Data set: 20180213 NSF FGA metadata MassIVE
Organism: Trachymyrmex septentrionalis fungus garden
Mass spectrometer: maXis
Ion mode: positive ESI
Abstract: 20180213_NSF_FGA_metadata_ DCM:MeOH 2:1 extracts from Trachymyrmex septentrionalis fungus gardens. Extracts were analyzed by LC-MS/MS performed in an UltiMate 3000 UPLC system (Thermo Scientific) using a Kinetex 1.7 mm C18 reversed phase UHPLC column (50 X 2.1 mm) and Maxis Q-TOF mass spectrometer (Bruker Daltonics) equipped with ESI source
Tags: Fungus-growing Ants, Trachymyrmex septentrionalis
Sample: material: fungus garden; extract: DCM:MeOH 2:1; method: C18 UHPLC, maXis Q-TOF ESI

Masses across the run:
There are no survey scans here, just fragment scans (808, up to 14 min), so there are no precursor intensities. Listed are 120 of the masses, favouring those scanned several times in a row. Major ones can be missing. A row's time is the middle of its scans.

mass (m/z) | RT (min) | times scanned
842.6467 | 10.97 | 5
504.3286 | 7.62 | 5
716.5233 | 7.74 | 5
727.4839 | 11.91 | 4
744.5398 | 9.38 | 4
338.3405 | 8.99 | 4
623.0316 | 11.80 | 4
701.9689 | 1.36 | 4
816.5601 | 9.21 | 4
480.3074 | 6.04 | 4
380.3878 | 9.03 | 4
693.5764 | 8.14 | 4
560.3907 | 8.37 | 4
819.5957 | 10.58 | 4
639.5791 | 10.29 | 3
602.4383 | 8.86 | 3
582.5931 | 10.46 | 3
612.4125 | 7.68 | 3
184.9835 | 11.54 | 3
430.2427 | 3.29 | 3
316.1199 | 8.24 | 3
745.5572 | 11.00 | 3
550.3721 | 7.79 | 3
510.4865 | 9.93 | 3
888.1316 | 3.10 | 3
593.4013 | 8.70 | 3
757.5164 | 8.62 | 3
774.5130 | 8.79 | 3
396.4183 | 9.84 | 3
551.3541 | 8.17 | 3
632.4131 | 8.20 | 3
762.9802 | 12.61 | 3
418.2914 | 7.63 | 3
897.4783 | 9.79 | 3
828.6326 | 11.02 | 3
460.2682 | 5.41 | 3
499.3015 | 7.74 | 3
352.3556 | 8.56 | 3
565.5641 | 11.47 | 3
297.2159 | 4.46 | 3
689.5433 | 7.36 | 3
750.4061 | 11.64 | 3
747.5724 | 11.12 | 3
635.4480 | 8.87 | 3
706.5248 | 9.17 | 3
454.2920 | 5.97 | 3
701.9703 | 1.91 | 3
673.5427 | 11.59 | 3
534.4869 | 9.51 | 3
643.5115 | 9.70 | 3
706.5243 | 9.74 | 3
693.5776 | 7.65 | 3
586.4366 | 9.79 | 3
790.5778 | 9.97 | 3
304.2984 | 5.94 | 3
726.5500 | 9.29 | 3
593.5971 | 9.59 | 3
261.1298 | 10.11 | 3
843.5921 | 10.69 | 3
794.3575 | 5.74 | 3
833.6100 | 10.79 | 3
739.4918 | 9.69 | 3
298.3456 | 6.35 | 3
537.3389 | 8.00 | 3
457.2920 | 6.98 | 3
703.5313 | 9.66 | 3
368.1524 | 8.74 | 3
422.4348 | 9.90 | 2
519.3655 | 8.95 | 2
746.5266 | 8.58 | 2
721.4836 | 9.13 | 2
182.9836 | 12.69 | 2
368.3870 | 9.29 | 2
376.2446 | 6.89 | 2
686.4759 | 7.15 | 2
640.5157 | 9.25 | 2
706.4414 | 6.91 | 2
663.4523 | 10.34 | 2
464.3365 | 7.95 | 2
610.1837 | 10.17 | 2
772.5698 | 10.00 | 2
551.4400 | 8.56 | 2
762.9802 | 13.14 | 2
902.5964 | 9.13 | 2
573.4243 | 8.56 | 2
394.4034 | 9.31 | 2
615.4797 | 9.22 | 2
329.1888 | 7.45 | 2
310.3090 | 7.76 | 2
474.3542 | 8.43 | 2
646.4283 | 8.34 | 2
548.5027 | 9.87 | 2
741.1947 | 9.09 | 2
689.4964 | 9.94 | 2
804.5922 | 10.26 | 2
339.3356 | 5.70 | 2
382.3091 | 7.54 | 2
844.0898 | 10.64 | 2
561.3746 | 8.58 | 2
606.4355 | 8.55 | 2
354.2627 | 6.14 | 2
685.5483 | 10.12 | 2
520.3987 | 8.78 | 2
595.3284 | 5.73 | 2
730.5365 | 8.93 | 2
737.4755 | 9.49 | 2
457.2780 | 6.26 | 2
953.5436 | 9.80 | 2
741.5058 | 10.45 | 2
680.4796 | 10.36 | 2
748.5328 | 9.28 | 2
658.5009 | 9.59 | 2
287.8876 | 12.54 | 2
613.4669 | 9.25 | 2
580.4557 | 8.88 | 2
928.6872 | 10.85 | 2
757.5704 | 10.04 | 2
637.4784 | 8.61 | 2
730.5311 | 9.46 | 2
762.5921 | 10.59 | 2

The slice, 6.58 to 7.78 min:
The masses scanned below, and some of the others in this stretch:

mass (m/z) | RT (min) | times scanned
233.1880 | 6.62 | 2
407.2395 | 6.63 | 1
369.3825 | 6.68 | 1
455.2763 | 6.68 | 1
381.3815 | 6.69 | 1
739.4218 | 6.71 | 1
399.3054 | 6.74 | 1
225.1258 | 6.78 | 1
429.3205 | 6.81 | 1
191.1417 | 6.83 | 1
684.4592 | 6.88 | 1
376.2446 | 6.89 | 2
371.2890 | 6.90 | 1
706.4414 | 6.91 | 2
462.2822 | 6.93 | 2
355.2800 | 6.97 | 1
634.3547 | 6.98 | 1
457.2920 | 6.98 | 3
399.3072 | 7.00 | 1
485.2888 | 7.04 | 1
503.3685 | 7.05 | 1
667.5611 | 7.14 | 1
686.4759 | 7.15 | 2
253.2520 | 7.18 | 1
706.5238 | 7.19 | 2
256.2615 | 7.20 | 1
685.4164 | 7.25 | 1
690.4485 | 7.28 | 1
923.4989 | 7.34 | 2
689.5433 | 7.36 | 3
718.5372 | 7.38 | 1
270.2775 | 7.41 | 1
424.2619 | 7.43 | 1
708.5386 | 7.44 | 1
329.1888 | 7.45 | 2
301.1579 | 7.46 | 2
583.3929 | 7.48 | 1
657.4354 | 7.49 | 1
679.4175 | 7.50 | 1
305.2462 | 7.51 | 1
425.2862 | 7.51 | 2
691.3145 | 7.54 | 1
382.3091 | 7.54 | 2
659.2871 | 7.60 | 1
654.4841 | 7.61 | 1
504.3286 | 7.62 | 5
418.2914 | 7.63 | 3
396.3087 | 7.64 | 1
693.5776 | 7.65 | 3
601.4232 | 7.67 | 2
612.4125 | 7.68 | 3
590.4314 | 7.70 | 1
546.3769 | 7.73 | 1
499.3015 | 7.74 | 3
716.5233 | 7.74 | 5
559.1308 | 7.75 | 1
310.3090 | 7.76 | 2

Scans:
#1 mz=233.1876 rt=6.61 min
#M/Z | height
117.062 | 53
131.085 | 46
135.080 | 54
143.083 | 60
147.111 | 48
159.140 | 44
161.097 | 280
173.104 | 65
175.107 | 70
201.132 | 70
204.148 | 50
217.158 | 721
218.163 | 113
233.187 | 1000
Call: No confident formula. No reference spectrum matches.

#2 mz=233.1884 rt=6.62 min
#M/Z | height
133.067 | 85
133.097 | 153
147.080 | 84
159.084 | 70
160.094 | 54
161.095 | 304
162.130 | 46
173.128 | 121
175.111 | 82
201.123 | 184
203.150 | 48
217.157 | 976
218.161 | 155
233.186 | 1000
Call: Candidate ion formulas, none certain: C16H25O+ 0.46. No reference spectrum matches.

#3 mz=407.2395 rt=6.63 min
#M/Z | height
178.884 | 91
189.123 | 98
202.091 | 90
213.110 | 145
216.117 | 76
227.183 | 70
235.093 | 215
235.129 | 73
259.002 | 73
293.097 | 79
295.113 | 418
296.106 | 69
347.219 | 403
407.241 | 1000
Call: Tentative composition C21H36NaO6+. Confidence 0.68.
Fragment ions:
  235.093: C11H16NaO4+ (loss of C10H20O2)
  235.129: C12H20NaO3+ (loss of C9H16O3)
  293.097: C13H18NaO6+ (loss of C8H18)
  295.113: C13H20NaO6+ (loss of C8H16)
  347.219: C19H32NaO4+ (loss of C2H4O2)
  407.241: C21H36NaO6+ precursor

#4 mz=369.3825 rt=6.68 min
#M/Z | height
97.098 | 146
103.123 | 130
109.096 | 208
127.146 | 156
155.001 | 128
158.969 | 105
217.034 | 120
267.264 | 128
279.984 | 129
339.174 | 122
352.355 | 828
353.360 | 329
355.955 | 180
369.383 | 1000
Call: Likely formula C23H48N2O ([M+H]+, ion C23H49N2O+).

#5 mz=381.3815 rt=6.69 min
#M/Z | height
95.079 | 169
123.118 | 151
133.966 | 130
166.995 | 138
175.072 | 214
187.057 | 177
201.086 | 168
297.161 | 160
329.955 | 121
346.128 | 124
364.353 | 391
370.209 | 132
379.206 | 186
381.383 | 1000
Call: Precursor loses NH3 to 364.353. Fragments with one fitting formula: 123.118 C9H15+. No confident formula. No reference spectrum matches.

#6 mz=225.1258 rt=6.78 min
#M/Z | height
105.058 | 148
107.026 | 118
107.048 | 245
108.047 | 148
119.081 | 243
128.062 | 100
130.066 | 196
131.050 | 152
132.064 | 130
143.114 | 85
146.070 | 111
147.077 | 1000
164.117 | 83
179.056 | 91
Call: Fragments with one fitting formula: 119.081 C4H11N2O2+. No confident formula. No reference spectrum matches.

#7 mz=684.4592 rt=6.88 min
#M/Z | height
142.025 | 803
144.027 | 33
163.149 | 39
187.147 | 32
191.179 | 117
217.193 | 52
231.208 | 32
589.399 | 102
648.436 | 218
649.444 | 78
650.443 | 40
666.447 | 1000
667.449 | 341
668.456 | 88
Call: Precursor loses H2O to 666.447, 2 H2O to 648.436. No confident formula. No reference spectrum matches.

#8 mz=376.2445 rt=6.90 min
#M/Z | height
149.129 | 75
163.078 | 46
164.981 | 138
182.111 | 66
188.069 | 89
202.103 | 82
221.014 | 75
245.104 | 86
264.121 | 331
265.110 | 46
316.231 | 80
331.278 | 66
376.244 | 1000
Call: Tentative composition C20H35NNaO4+. This scan alone may not settle the call.

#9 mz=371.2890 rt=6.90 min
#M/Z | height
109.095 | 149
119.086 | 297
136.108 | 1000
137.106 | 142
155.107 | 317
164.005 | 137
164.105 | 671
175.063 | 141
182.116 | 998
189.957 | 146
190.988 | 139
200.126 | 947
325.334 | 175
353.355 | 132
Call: Composition C20H39N2O4+; not identified further. Much of the strong signal is not assigned to this ion.

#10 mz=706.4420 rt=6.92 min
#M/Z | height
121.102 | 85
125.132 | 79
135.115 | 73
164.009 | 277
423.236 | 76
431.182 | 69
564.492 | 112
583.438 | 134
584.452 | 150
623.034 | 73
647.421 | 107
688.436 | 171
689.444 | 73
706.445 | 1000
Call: Fragments with one fitting formula: 125.132 C9H17+, 121.102 C9H13+. No confident formula. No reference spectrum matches.

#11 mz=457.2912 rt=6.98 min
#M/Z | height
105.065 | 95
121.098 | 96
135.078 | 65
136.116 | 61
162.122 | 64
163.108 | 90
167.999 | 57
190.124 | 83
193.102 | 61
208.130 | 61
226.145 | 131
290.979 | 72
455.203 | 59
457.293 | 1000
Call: Fragments with one fitting formula: 162.122 C6H16N3O2+, 105.065 C3H9N2O2+. No confident formula. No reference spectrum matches.

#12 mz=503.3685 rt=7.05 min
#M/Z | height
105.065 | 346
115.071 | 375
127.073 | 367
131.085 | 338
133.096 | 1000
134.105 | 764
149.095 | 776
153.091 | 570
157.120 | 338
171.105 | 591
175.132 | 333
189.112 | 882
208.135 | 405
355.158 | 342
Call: Fragments with one fitting formula: 133.096 C5H13N2O2+, 105.065 C3H9N2O2+. No confident formula. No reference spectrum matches.

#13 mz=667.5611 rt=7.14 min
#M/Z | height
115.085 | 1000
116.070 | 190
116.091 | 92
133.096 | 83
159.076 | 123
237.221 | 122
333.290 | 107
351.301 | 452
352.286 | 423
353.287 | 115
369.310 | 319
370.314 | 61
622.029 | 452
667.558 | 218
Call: Likely formula C39H74N2O6 ([M+H]+, ion C39H75N2O6+). Confidence 0.83. Class: Carboxylic acids and derivatives.
Fragment ions:
  115.085: C5H11N2O+
  116.070: C5H10NO2+
  133.096: C5H13N2O2+
  159.076: C6H11N2O3+
  237.221: C16H29O+
  333.290: C21H37N2O+
  352.286: C21H38NO3+
  369.310: C21H41N2O3+
  667.558: C39H75N2O6+ precursor

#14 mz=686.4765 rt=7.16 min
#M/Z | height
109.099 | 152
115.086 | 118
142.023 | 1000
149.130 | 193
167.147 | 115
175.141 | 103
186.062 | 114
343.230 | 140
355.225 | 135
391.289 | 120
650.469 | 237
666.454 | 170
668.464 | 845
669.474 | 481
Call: Precursor loses H2O to 668.464. Fragments with one fitting formula: 115.086 C5H11N2O+. No confident formula. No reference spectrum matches.

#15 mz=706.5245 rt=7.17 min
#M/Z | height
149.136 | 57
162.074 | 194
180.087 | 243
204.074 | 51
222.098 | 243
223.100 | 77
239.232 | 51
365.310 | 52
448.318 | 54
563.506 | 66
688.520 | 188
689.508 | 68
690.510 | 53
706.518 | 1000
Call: Likely formula C41H71NO8 ([M+H]+, ion C41H72NO8+).

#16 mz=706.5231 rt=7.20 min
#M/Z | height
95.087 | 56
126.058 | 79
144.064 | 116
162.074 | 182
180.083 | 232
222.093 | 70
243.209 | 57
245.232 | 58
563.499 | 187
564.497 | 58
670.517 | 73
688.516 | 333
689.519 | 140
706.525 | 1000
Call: Likely formula C41H71NO8 ([M+H]+, ion C41H72NO8+). Confidence 0.95.
Chance of each structure for C41H71NO8 [M+H]+:
  CC(CCC(O)C(O)C(O)COC1C(N)C(O)C(O)C1(O)CO)C1CCC2(C)C1CCC1(C)C2C=CC2C3(C)CCCC(C)(C)C3CCC21C (in silico), p=8%
  CC(CCC(=O)C(O)C(O)COC1OC(CO)C(O)C(O)C1N)C1CCC2(C)C1CCC1(C)C2CCC2C3(C)CCCC(C)(C)C3CCC21C, p=3%
  not listed, p=89%
Fragment ions:
  144.064: C6H10NO3+
  222.093: C15H12NO+
  243.209: C18H27+
  563.499: C36H67O4+ (loss of C5H5NO4)
  564.497: C35H66NO4+ (loss of C6H6O4)
  688.516: C41H70NO7+ (loss of H2O)
  706.525: C41H72NO8+ precursor

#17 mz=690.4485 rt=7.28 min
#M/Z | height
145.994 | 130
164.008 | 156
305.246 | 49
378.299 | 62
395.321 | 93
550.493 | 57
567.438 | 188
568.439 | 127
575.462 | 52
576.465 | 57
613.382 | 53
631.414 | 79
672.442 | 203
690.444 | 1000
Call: No confident formula. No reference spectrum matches.

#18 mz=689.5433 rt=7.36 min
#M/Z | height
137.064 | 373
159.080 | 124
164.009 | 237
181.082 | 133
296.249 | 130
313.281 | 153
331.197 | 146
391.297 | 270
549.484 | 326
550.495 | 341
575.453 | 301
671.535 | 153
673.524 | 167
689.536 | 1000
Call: Precursor loses H2O to 671.535. No confident formula. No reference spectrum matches.

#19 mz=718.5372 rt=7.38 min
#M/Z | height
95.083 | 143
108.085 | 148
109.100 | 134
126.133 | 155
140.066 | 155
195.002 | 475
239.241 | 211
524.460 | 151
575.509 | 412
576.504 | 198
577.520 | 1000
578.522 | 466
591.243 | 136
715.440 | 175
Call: Lipid: PE 34:1 (C39H76NO8P, [M+H]+).
Fragment ions:
  109.100: C8H13+
  577.520: C37H69O4+ (loss of C2H8NO4P)

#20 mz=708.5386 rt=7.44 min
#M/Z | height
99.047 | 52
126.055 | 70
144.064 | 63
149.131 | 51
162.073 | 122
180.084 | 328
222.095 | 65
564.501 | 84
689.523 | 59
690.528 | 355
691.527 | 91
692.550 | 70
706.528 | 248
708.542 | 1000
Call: Likely Bacteriohopanetetrol carbapseudopentose ether, CC(CCC(O)C(O)C(O)COC1C(N)C(O)C(O)C1(O)CO)C1CCC2(C)C1CCC1(C)C2CCC2C3(C)CCCC(C)(C)C3CCC21C or a close isomer (C41H73NO8, [M+H]+).

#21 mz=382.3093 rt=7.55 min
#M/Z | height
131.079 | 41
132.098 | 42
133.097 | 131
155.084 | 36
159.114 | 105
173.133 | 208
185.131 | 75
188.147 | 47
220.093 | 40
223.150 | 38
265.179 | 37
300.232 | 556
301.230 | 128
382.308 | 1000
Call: Fragments with one fitting formula: 173.133 C13H17+. Candidate ion formulas, none certain: C26H40NO+ 0.41. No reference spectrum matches.

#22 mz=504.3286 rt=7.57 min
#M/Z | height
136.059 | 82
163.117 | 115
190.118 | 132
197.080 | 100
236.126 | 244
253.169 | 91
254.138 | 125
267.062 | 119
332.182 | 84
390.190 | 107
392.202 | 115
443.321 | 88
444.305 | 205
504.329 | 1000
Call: Likely formula C27H47NO6 ([M+Na]+, ion C27H47NNaO6+). This scan alone may not settle the call. Confidence 0.84.
Fragment ions:
  136.059: C4H10NO4+
  190.118: C10H17NNaO+
  197.080: C10H13O4+
  254.138: C13H20NO4+
  332.182: C17H27NNaO4+ (loss of C10H20O2)
  390.190: C19H29NNaO6+ (loss of C8H18)
  392.202: C19H31NNaO6+ (loss of C8H16)
  444.305: C25H43NNaO4+ (loss of C2H4O2)
  504.329: C27H47NNaO6+ precursor

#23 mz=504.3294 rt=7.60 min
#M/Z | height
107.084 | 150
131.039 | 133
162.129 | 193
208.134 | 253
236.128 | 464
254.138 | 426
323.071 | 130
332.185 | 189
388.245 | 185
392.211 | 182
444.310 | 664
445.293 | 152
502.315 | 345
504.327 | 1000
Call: Likely formula C27H47NO6 ([M+Na]+, ion C27H47NNaO6+). This scan alone may not settle the call. Confidence 0.86.
Fragment ions:
  162.129: C11H16N+
  208.134: C12H18NO2+
  236.128: C13H18NO3+
  332.185: C17H27NNaO4+ (loss of C10H20O2)
  388.245: C21H35NNaO4+ (loss of C6H12O2)
  504.327: C27H47NNaO6+ precursor

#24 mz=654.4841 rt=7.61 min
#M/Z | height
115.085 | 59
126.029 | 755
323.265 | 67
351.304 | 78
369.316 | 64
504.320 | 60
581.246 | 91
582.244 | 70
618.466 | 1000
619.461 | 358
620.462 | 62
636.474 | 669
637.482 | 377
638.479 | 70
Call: Precursor loses H2O to 636.474, 2 H2O to 618.466. Fragments with one fitting formula: 115.085 C5H11N2O+. No confident formula. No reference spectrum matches.

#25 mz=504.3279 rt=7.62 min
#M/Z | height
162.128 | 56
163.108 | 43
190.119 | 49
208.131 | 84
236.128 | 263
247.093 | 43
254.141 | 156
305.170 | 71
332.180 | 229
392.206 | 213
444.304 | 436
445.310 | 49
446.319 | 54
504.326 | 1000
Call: Tentative composition C27H47NNaO6+. Confidence 0.61.
Fragment ions:
  162.128: C11H16N+
  163.108: C9H16NaO+
  190.119: C10H17NNaO+
  236.128: C13H18NO3+
  247.093: C12H16NaO4+
  305.170: C16H26NaO4+ (loss of C11H21NO2)
  332.180: C17H27NNaO4+ (loss of C10H20O2)
  392.206: C19H31NNaO6+ (loss of C8H16)
  444.304: C25H43NNaO4+ (loss of C2H4O2)
  504.326: C27H47NNaO6+ precursor

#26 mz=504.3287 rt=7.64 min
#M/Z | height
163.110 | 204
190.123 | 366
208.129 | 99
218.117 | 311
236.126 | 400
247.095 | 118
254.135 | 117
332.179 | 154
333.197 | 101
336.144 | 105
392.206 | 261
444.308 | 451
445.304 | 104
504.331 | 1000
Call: Likely formula C27H47NO6 ([M+Na]+, ion C27H47NNaO6+). This scan alone may not settle the call. Confidence 0.89.
Fragment ions:
  163.110: C9H16NaO+
  190.123: C12H16NO+
  208.129: C10H19NNaO2+
  218.117: C13H16NO2+
  254.135: C11H21NNaO4+
  336.144: C15H23NNaO6+ (loss of C12H24)
  392.206: C19H31NNaO6+ (loss of C8H16)
  444.308: C25H43NNaO4+ (loss of C2H4O2)
  504.331: C27H47NNaO6+ precursor

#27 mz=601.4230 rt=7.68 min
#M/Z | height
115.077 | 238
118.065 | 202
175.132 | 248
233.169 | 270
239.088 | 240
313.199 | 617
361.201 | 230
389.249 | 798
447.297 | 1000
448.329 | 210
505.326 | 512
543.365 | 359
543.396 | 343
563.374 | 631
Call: Fragments with one fitting formula: 118.065 C8H8N+. No confident formula. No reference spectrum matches.

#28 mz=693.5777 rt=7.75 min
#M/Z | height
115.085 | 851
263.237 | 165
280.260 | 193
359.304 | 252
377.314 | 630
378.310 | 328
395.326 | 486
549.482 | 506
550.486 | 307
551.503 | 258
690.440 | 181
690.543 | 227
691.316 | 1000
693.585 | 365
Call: Fragments with one fitting formula: 115.085 C5H11N2O+. No confident formula. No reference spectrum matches.

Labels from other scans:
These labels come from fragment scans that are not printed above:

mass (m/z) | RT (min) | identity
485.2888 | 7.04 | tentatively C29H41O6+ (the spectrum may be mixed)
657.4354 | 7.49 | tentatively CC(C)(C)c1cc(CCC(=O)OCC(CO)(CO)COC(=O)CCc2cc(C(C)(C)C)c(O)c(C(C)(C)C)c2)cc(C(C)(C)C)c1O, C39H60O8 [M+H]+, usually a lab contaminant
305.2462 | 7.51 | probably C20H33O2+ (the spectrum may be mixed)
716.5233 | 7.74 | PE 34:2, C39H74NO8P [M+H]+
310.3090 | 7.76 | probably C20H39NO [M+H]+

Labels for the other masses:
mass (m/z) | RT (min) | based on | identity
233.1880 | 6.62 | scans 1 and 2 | unknown
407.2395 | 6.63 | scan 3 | tentatively C21H36NaO6+
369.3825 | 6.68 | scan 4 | probably C23H48N2O [M+H]+
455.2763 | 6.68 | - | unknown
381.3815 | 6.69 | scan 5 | unknown
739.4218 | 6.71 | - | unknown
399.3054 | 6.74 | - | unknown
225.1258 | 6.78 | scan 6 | unknown
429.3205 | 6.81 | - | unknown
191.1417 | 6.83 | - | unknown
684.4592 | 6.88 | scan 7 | unknown
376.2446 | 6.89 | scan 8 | tentatively C20H35NNaO4+
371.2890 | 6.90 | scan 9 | probably C20H39N2O4+ (the spectrum may be mixed)
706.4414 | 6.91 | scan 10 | unknown
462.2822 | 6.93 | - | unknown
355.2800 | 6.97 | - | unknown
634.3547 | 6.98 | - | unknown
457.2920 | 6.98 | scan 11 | unknown
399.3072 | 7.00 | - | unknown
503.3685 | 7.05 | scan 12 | unknown
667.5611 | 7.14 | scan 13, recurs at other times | probably C39H74N2O6 [M+H]+ (perhaps background, or a peak's tail)
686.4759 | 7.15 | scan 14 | unknown
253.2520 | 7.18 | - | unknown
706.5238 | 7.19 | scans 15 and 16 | probably C41H71NO8 [M+H]+
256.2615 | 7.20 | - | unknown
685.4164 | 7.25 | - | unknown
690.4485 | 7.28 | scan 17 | unknown
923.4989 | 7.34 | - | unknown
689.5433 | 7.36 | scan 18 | unknown
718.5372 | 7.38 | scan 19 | PE 34:1, C39H76NO8P [M+H]+
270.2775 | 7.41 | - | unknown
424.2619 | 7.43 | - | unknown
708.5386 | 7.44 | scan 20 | likely Bacteriohopanetetrol carbapseudopentose ether or an isomer, C41H73NO8 [M+H]+
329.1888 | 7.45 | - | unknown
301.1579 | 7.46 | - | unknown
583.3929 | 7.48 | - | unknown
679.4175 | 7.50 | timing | probably [M+Na]+ of the molecule that gives 657.4354 (C39H60O8), usually a lab contaminant
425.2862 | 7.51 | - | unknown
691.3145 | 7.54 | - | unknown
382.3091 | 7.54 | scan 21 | unknown
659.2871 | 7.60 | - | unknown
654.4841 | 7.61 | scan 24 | unknown
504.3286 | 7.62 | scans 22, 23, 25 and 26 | probably C27H47NO6 [M+Na]+
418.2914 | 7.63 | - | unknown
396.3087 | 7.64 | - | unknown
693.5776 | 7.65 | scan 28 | unknown
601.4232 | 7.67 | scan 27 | unknown
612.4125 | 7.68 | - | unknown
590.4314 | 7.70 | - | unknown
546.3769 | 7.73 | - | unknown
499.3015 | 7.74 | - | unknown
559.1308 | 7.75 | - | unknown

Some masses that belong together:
- At 7.49 min, 2 masses probably come from one molecule, tentatively CC(C)(C)c1cc(CCC(=O)OCC(CO)(CO)COC(=O)CCc2cc(C(C)(C)C)c(O)c(C(C)(C)C)c2)cc(C(C)(C)C)c1O (C39H60O8), usually a lab contaminant: 657.4354 [M+H]+ and 679.4175 [M+Na]+.